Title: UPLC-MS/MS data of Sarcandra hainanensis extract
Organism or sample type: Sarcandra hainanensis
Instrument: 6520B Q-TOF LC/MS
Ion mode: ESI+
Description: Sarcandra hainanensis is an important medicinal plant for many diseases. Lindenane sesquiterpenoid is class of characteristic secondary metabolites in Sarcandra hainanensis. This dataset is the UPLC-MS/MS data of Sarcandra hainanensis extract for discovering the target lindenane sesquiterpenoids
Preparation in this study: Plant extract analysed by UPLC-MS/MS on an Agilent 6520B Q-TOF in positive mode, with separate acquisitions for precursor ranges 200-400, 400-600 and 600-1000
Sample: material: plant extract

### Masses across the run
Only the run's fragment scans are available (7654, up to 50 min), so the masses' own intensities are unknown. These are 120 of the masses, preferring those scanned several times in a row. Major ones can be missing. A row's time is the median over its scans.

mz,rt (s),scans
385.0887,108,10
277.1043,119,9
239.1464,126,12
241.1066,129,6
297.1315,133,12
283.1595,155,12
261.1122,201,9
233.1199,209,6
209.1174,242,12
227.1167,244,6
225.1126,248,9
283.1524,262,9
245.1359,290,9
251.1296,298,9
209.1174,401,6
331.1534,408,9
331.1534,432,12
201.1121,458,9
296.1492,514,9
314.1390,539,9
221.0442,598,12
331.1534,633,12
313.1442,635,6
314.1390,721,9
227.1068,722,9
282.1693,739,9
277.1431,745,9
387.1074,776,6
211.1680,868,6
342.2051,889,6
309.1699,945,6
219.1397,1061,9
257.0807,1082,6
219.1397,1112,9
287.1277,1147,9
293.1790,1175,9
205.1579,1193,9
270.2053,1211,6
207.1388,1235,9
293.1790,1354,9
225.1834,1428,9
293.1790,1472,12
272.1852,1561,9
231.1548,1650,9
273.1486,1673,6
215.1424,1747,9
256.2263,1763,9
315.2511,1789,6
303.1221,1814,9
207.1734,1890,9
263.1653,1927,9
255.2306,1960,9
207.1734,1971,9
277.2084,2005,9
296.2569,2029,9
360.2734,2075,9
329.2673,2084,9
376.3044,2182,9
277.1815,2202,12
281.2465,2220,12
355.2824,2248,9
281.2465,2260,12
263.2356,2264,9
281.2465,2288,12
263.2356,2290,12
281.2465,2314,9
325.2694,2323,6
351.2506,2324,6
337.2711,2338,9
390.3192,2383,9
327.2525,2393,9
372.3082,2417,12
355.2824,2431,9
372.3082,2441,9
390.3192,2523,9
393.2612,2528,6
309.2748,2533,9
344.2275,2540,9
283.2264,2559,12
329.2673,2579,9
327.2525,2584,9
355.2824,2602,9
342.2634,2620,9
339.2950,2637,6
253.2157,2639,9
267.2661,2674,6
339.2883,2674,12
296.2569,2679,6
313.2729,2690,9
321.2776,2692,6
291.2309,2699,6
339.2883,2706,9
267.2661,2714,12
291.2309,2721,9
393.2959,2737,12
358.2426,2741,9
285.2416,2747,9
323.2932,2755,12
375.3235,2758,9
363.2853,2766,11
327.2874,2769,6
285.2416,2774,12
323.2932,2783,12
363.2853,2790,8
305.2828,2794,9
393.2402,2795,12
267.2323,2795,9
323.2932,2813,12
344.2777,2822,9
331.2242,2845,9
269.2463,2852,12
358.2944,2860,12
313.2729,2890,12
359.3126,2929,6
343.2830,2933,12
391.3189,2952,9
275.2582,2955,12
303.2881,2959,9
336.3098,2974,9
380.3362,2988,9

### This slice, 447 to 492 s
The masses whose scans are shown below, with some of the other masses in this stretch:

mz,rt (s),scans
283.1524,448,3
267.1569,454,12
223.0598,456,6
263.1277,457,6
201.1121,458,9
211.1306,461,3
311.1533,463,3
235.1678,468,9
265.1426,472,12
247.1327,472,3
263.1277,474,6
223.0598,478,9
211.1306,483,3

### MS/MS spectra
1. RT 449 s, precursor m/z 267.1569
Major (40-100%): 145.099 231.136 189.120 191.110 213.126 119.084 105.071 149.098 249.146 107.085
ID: Ion formula C15H23O4+; adduct and structure open. (p = 1.00). Likely class: Prenol lipids.
Assigned peaks:
105.071 = C8H9+
107.085 = C8H11+
119.084 = C9H11+
213.126 = C15H17O+ (loss of 3 H2O)
231.136 = C15H19O2+ (loss of 2 H2O)
249.146 = C15H21O3+ (loss of H2O)
Chance of each structure:
Dihydroartemisinin, CC1CCC2C(C)C(O)OC3OC4(C)CCC1C32OO4 as [M+H-H2O]+ 28%
CC1=C2CC3C(CCC3(C)O)C(C)(O)CC2OC1=O as [M+H]+ 4%
none of these 68%

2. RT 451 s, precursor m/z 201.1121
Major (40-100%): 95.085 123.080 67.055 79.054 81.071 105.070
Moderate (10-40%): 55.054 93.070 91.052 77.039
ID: Ion C10H17O4+, likely [M+H]+ of C10H16O4; structure open. (p = 0.75).
Assigned peaks:
55.054 = C4H7+
67.055 = C5H7+
77.039 = C6H5+
79.054 = C6H7+
81.071 = C6H9+
93.070 = C7H9+
95.085 = C7H11+
105.070 = C8H9+
123.080 = C8H11O+ (loss of C2H6O3)

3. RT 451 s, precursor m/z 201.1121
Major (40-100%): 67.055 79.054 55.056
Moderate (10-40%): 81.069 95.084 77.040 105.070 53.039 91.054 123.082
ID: Ion C10H17O4+, likely [M+H]+ of C10H16O4; structure open. (p = 0.75).
Assigned peaks:
53.039 = C4H5+
67.055 = C5H7+
77.040 = C6H5+
79.054 = C6H7+
81.069 = C6H9+
91.054 = C7H7+
95.084 = C7H11+
105.070 = C8H9+

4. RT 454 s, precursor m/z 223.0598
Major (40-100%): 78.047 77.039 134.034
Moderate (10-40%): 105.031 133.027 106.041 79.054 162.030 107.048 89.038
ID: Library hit: Isofraxidin; C11H10O5; [M+H]+; COc1cc2ccc(=O)oc2c(OC)c1O. Alternative with the same formula: Fraxidin (COc1cc2ccc(=O)oc2c(O)c1OC). Belongs to Phenylpropanoids and polyketides / Coumarins and derivatives.
Assigned peaks:
77.039 = C6H5+
79.054 = C6H7+
89.038 = C7H5+
107.048 = C7H7O+
133.027 = C8H5O2+ (loss of C3H6O3)

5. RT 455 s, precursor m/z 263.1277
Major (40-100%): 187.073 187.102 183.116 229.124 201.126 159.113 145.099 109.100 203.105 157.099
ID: Ion formula C15H19O4+; adduct and structure open. (p = 1.00).
Assigned peaks:
109.100 = C8H13+
157.099 = C12H13+
183.116 = C14H15+ (loss of CH4O4)
187.073 = C12H11O2+ (loss of C3H8O2)
201.126 = C14H17O+ (loss of CH2O3)
203.105 = C13H15O2+ (loss of C2H4O2)

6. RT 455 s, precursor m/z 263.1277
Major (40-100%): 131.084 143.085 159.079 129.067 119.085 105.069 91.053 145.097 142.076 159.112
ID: Ion C15H19O4+, likely [M+H]+ of C15H18O4; structure open. (p = 0.80).
Assigned peaks:
91.053 = C7H7+
105.069 = C8H9+
119.085 = C9H11+
143.085 = C11H11+
159.079 = C11H11O+

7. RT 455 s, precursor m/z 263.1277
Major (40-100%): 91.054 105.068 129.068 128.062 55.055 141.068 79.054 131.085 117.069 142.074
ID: Ion C15H19O4+, likely [M+H]+ of C15H18O4; structure open. (p = 0.94). Likely class: Prenol lipids.
Assigned peaks:
55.055 = C4H7+
79.054 = C6H7+
91.054 = C7H7+
105.068 = C8H9+
117.069 = C9H9+
141.068 = C11H9+

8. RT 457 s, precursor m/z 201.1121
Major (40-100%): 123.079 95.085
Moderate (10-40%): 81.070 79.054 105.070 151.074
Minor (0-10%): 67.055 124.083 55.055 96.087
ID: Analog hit: 10-Methoxy-10-oxodecanoic acid | COC(=O)CCCCCCCCC(=O)O | [M+H]+ | delta -16.0313 | -CH4. (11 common, 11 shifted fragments) Likely C10H16O4, observed as [M+H]+. Treat the relationship as a lead only.
Assigned peaks:
55.055 = C4H7+
67.055 = C5H7+
79.054 = C6H7+
81.070 = C6H9+
95.085 = C7H11+
105.070 = C8H9+
123.079 = C8H11O+ (loss of C2H6O3)
151.074 = C9H11O2+

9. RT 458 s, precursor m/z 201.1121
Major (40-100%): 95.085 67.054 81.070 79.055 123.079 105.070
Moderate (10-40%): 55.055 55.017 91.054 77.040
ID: Ion C10H17O4+, likely [M+H]+ of C10H16O4; structure open. (p = 0.75).
Assigned peaks:
55.017 = C3H3O+
55.055 = C4H7+
67.054 = C5H7+
79.055 = C6H7+
81.070 = C6H9+
91.054 = C7H7+
95.085 = C7H11+
105.070 = C8H9+
123.079 = C8H11O+ (loss of C2H6O3)

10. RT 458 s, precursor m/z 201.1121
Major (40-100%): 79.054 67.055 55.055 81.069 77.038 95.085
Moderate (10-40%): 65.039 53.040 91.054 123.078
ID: Ion C10H17O4+, likely [M+H]+ of C10H16O4; structure open. (p = 0.75).
Assigned peaks:
53.040 = C4H5+
55.055 = C4H7+
65.039 = C5H5+
67.055 = C5H7+
77.038 = C6H5+
79.054 = C6H7+
81.069 = C6H9+
91.054 = C7H7+
95.085 = C7H11+
123.078 = C8H11O+ (loss of C2H6O3)

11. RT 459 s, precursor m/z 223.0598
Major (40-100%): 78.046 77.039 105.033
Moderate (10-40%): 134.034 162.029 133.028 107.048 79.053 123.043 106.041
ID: Level 2: Isofraxidin | C11H10O5 | [M+H]+ | COc1cc2ccc(=O)oc2c(OC)c1O Could also be Fraxidin (COc1cc2ccc(=O)oc2c(O)c1OC).
Assigned peaks:
77.039 = C6H5+
79.053 = C6H7+
105.033 = C7H5O+
107.048 = C7H7O+
123.043 = C7H7O2+
133.028 = C8H5O2+ (loss of C3H6O3)

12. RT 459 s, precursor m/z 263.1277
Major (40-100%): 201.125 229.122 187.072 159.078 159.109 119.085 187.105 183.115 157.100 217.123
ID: Ion formula C15H19O4+; adduct and structure open. (p = 1.00).
Assigned peaks:
119.085 = C9H11+
157.100 = C12H13+
159.078 = C11H11O+
183.115 = C14H15+ (loss of CH4O4)
201.125 = C14H17O+ (loss of CH2O3)
217.123 = C14H17O2+ (loss of CH2O2)

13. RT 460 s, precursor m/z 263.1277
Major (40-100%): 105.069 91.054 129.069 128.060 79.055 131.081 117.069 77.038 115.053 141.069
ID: Ion C15H19O4+, likely [M+H]+ of C15H18O4; structure open. (p = 0.94). Likely class: Prenol lipids.
Assigned peaks:
77.038 = C6H5+
79.055 = C6H7+
91.054 = C7H7+
105.069 = C8H9+
115.053 = C9H7+
117.069 = C9H9+
141.069 = C11H9+

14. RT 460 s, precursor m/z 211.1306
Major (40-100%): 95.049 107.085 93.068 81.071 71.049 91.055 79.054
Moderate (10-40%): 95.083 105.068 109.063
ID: Ion C12H19O3+, likely [M+H]+ of C12H18O3; structure open. (p = 0.84).
Assigned peaks:
71.049 = C4H7O+
79.054 = C6H7+
81.071 = C6H9+
91.055 = C7H7+
93.068 = C7H9+
95.049 = C6H7O+
107.085 = C8H11+
109.063 = C7H9O+
Chance of each structure for C12H18O3 [M+H]+:
Jasmonic acid, CCC=CCC1C(=O)CCC1CC(=O)O 20%
none of these 80%

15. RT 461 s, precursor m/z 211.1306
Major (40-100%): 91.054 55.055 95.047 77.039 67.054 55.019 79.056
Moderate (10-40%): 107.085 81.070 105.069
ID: Ion C12H19O3+, likely [M+H]+ of C12H18O3; structure open. (p = 0.91).
Assigned peaks:
55.019 = C3H3O+
55.055 = C4H7+
67.054 = C5H7+
77.039 = C6H5+
81.070 = C6H9+
91.054 = C7H7+
95.047 = C6H7O+
105.069 = C8H9+
107.085 = C8H11+

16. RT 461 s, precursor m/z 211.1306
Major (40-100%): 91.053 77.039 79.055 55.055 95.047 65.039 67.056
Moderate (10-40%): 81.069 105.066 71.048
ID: Ion C12H19O3+, likely [M+H]+ of C12H18O3; structure open. (p = 0.91).
Assigned peaks:
55.055 = C4H7+
65.039 = C5H5+
71.048 = C4H7O+
77.039 = C6H5+
79.055 = C6H7+
81.069 = C6H9+
91.053 = C7H7+
95.047 = C6H7O+

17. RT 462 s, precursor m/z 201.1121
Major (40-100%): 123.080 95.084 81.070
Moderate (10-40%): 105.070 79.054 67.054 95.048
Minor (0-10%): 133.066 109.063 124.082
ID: Ion C10H17O4+, likely [M+H]+ of C10H16O4; structure open. (p = 0.82).
Assigned peaks:
67.054 = C5H7+
79.054 = C6H7+
81.070 = C6H9+
95.048 = C6H7O+
95.084 = C7H11+
105.070 = C8H9+
109.063 = C7H9O+ (loss of C3H8O3)
123.080 = C8H11O+ (loss of C2H6O3)

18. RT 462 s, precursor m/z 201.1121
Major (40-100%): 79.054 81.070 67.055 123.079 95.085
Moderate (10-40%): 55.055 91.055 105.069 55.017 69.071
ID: Ion C10H17O4+, likely [M+H]+ of C10H16O4; structure open. (p = 0.74).
Assigned peaks:
55.017 = C3H3O+
55.055 = C4H7+
67.055 = C5H7+
69.071 = C5H9+
79.054 = C6H7+
81.070 = C6H9+
91.055 = C7H7+
95.085 = C7H11+
105.069 = C8H9+
123.079 = C8H11O+ (loss of C2H6O3)

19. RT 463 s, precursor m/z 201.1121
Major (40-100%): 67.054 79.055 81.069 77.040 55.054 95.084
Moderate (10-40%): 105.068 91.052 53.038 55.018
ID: Ion C10H17O4+, likely [M+H]+ of C10H16O4; structure open. (p = 0.73).
Assigned peaks:
53.038 = C4H5+
55.018 = C3H3O+
55.054 = C4H7+
67.054 = C5H7+
77.040 = C6H5+
79.055 = C6H7+
81.069 = C6H9+
91.052 = C7H7+
95.084 = C7H11+

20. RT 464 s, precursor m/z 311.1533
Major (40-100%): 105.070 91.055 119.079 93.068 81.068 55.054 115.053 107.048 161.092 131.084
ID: By mass alone: 105.070 C8H9+, 91.055 C7H7+, 55.054 C4H7+. Possible markers: 91.055 (benzyl or tropylium). No formula scored well. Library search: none.

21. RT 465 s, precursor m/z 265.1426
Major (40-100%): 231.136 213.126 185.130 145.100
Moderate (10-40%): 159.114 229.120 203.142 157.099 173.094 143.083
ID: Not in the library, but it fragments like parthenolide (C=C1C(=O)OC2C1CCC(C)=CCCC1(C)OC21) offset by +15.9949 = +O. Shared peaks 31, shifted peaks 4. So [M+H]+ of C15H20O4. Reads as an extra oxygen (hydroxylated or oxidized form). The formula is firmer than the structure.
Assigned peaks:
143.083 = C11H11+
157.099 = C12H13+
173.094 = C12H13O+ (loss of C3H8O3)
185.130 = C14H17+ (loss of CH4O4)
203.142 = C14H19O+ (loss of CH2O3)
229.120 = C15H17O2+ (loss of 2 H2O)

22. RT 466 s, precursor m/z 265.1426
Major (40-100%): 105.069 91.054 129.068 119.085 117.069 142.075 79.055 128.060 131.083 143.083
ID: Ion C15H21O4+, likely [M+H]+ of C15H20O4; structure open. (p = 0.96). Likely class: Prenol lipids.
Assigned peaks:
79.055 = C6H7+
91.054 = C7H7+
105.069 = C8H9+
117.069 = C9H9+
119.085 = C9H11+
Chance of each structure for C15H20O4 [M+H]+:
C=C1C(=O)OCC1CC=C(C)CC1CC(C)C(=O)O1 28%
none of these 72%

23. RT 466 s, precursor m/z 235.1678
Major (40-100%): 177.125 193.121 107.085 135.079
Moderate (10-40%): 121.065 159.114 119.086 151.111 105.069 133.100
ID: Ion C15H23O2+, likely [M+H]+ of C15H22O2; structure open. (p = 0.87).
Assigned peaks:
105.069 = C8H9+
107.085 = C8H11+
119.086 = C9H11+
121.065 = C8H9O+
135.079 = C9H11O+
151.111 = C10H15O+ (loss of C5H8O)
193.121 = C12H17O2+ (loss of C3H6)
Chance of each structure for C15H22O2 [M+H]+:
Curcumenone, CC(=O)CCC1C2CC(=C(C)C)C(=O)CC12C 20%
C=C(C)C1CCC(C)=C(CCC(C)=O)C(=O)C1 4%
CC(=O)CCC(=CC1=C(C)CCC1=O)C(C)C 3%
none of these 73%

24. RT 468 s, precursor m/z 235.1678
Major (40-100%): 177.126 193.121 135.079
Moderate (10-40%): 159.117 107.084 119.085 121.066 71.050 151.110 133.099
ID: Ion C15H23O2+, likely [M+H]+ of C15H22O2; structure open. (p = 0.82).
Assigned peaks:
71.050 = C4H7O+
107.084 = C8H11+
119.085 = C9H11+
121.066 = C8H9O+
135.079 = C9H11O+
151.110 = C10H15O+ (loss of C5H8O)
159.117 = C12H15+ (loss of C3H8O2)
177.126 = C12H17O+ (loss of C3H6O)
193.121 = C12H17O2+ (loss of C3H6)
Chance of each structure for C15H22O2 [M+H]+:
Curcumenone, CC(=O)CCC1C2CC(=C(C)C)C(=O)CC12C 25%
none of these 75%

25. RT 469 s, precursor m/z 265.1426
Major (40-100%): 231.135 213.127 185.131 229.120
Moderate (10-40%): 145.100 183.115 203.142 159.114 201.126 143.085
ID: Ion formula C15H21O4+; adduct and structure open. (p = 1.00). Likely class: Prenol lipids.
Assigned peaks:
143.085 = C11H11+
183.115 = C14H15+
185.131 = C14H17+ (loss of CH4O4)
201.126 = C14H17O+ (loss of CH2O2 + H2O)
203.142 = C14H19O+ (loss of CH2O3)
229.120 = C15H17O2+ (loss of 2 H2O)

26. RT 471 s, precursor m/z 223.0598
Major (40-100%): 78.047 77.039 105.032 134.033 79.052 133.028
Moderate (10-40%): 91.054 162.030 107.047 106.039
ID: C11H10O5, [M+H]+: Isofraxidin or an isomer (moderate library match). COc1cc2ccc(=O)oc2c(OC)c1O Could also be Fraxidin (COc1cc2ccc(=O)oc2c(O)c1OC). Compound class: Phenylpropanoids and polyketides > Coumarins and derivatives.
Assigned peaks:
77.039 = C6H5+
105.032 = C7H5O+
133.028 = C8H5O2+ (loss of C3H6O3)

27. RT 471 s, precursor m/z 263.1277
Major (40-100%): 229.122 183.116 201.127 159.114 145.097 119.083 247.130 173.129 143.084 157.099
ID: Ion formula C15H19O4+; adduct and structure open.

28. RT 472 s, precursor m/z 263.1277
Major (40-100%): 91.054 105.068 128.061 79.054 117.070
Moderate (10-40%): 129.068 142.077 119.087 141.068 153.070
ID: Ion C15H19O4+, likely [M+H]+ of C15H18O4; structure open. (p = 0.95). Likely class: Prenol lipids.
Assigned peaks:
79.054 = C6H7+
91.054 = C7H7+
105.068 = C8H9+
117.070 = C9H9+
141.068 = C11H9+
153.070 = C12H9+

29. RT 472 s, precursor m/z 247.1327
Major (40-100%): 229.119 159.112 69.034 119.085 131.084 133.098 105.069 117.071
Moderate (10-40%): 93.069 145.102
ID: Ion formula C15H19O3+; adduct and structure open. (p = 0.99).
Assigned peaks:
69.034 = C4H5O+
93.069 = C7H9+
105.069 = C8H9+
117.071 = C9H9+
119.085 = C9H11+
229.119 = C15H17O2+ (loss of H2O)
Chance of each structure for C15H18O3 [M+H]+:
7alpha-Hydroxydehydrocostus lactone, C=C1CCC2(O)C(=C)C(=O)OC2C2C(=C)CCC12 15%
none of these 85%

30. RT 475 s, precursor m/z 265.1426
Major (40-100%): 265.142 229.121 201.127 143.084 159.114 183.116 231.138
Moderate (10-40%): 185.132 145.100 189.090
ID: Ion formula C15H21O4+; adduct and structure open. (p = 0.99). Likely class: Prenol lipids.
Assigned peaks:
143.084 = C11H11+
183.116 = C14H15+
185.132 = C14H17+ (loss of CH4O4)
189.090 = C12H13O2+ (loss of C3H8O2)
201.127 = C14H17O+ (loss of CH2O2 + H2O)
229.121 = C15H17O2+ (loss of 2 H2O)
265.142 = precursor

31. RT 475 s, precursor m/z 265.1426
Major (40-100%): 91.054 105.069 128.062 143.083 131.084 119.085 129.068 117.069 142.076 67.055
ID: Ion C15H21O4+, likely [M+H]+ of C15H20O4; structure open. (p = 0.97). Likely class: Prenol lipids.
Assigned peaks:
67.055 = C5H7+
91.054 = C7H7+
105.069 = C8H9+
117.069 = C9H9+
119.085 = C9H11+
Chance of each structure for C15H20O4 [M+H]+:
C=C1C(=O)OCC1CC=C(C)CC1CC(C)C(=O)O1 28%
none of these 72%

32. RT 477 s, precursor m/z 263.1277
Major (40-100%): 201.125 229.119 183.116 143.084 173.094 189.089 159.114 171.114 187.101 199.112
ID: Ion formula C15H19O4+; adduct and structure open. (p = 1.00).
Assigned peaks:
143.084 = C11H11+
173.094 = C12H13O+ (loss of C3H6O3)
183.116 = C14H15+ (loss of CH4O4)
189.089 = C12H13O2+ (loss of C3H6O2)
199.112 = C14H15O+ (loss of CH2O2 + H2O)
201.125 = C14H17O+ (loss of CH2O3)

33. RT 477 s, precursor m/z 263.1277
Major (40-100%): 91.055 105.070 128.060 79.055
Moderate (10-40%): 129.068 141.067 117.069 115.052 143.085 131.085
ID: Ion formula C15H19O4+; adduct and structure open. (p = 1.00). Likely class: Prenol lipids.
Assigned peaks:
79.055 = C6H7+
91.055 = C7H7+
105.070 = C8H9+
117.069 = C9H9+
143.085 = C11H11+

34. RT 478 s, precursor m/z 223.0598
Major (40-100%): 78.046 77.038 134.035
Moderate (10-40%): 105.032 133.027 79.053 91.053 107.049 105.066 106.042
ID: Level 3: C11H10O5 | [M+H]+ | Isofraxidin or isomer | COc1cc2ccc(=O)oc2c(OC)c1O The spectrum does not separate it from Fraxidin (COc1cc2ccc(=O)oc2c(O)c1OC). Belongs to Phenylpropanoids and polyketides > Coumarins and derivatives.
Assigned peaks:
77.038 = C6H5+
79.053 = C6H7+
105.032 = C7H5O+
107.049 = C7H7O+
133.027 = C8H5O2+ (loss of C3H6O3)

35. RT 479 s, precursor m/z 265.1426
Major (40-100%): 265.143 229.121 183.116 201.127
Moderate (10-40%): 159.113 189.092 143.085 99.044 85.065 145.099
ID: Ion formula C15H21O4+; adduct and structure open. (p = 1.00). Likely class: Prenol lipids.
Assigned peaks:
85.065 = C5H9O+
99.044 = C5H7O2+
143.085 = C11H11+
183.116 = C14H15+
189.092 = C12H13O2+ (loss of C3H8O2)
201.127 = C14H17O+ (loss of CH2O2 + H2O)
229.121 = C15H17O2+ (loss of 2 H2O)
265.143 = precursor

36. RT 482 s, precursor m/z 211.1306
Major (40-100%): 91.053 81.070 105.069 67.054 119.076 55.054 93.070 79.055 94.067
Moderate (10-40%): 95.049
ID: Level 3: related to the [M+H-H2O]+ ion of Dodecanedioic acid, O=C(O)CCCCCCCCCCC(=O)O, with -H2 (-2.0157 Da). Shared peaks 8, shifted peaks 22. Ion formula C12H19O3+. Treat the relationship as a lead only.
Assigned peaks:
55.054 = C4H7+
67.054 = C5H7+
79.055 = C6H7+
81.070 = C6H9+
91.053 = C7H7+
93.070 = C7H9+
95.049 = C6H7O+
105.069 = C8H9+

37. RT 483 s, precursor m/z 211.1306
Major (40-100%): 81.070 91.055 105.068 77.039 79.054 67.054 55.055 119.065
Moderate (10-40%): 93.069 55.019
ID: Ion C12H19O3+, likely [M+H]+ of C12H18O3; structure open. (p = 0.93).
Assigned peaks:
55.019 = C3H3O+
55.055 = C4H7+
67.054 = C5H7+
77.039 = C6H5+
79.054 = C6H7+
81.070 = C6H9+
91.055 = C7H7+
93.069 = C7H9+
105.068 = C8H9+

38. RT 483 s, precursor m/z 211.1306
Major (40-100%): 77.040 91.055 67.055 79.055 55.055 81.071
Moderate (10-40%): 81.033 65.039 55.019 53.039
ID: Ion C12H19O3+, likely [M+H]+ of C12H18O3; structure open. (p = 0.94).
Assigned peaks:
53.039 = C4H5+
55.019 = C3H3O+
55.055 = C4H7+
65.039 = C5H5+
67.055 = C5H7+
77.040 = C6H5+
81.033 = C5H5O+
81.071 = C6H9+
91.055 = C7H7+

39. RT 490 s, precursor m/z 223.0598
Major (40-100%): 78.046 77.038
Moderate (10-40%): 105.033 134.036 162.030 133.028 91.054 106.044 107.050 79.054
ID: Level 3: C11H10O5 | [M+H]+ | Isofraxidin or isomer | COc1cc2ccc(=O)oc2c(OC)c1O The isomer Fraxidin (COc1cc2ccc(=O)oc2c(O)c1OC) fits about as well.
Assigned peaks:
77.038 = C6H5+
79.054 = C6H7+
105.033 = C7H5O+
107.050 = C7H7O+
133.028 = C8H5O2+ (loss of C3H6O3)

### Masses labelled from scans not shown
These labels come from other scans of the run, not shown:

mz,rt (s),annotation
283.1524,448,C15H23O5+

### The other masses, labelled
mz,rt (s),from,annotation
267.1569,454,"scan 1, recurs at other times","C15H23O4+ (perhaps background, or a peak's tail)"
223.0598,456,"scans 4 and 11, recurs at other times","putatively Isofraxidin or an isomer, C11H10O5 [M+H]+ (perhaps background, or a peak's tail)"
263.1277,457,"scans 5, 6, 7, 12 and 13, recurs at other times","probably C15H18O4 [M+H]+ (perhaps background, or a peak's tail)"
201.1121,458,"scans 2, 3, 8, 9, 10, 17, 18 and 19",probably C10H16O4 [M+H]+
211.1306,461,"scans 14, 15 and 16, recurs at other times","probably C12H18O3 [M+H]+ (perhaps background, or a peak's tail)"
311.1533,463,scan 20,unlabelled
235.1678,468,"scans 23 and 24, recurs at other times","probably C15H22O2 [M+H]+ (perhaps background, or a peak's tail)"
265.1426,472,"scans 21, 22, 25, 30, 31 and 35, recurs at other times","probably C15H20O4 [M+H]+ (perhaps background, or a peak's tail)"
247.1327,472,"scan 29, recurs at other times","C15H19O3+ (perhaps background, or a peak's tail)"
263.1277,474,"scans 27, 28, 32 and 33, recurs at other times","probably C15H18O4 [M+H]+ (perhaps background, or a peak's tail)"
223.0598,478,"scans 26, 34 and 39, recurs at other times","tentatively Isofraxidin or an isomer, C11H10O5 [M+H]+ (perhaps background, or a peak's tail)"
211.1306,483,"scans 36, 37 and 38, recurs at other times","probably C12H18O3 [M+H]+ (perhaps background, or a peak's tail)"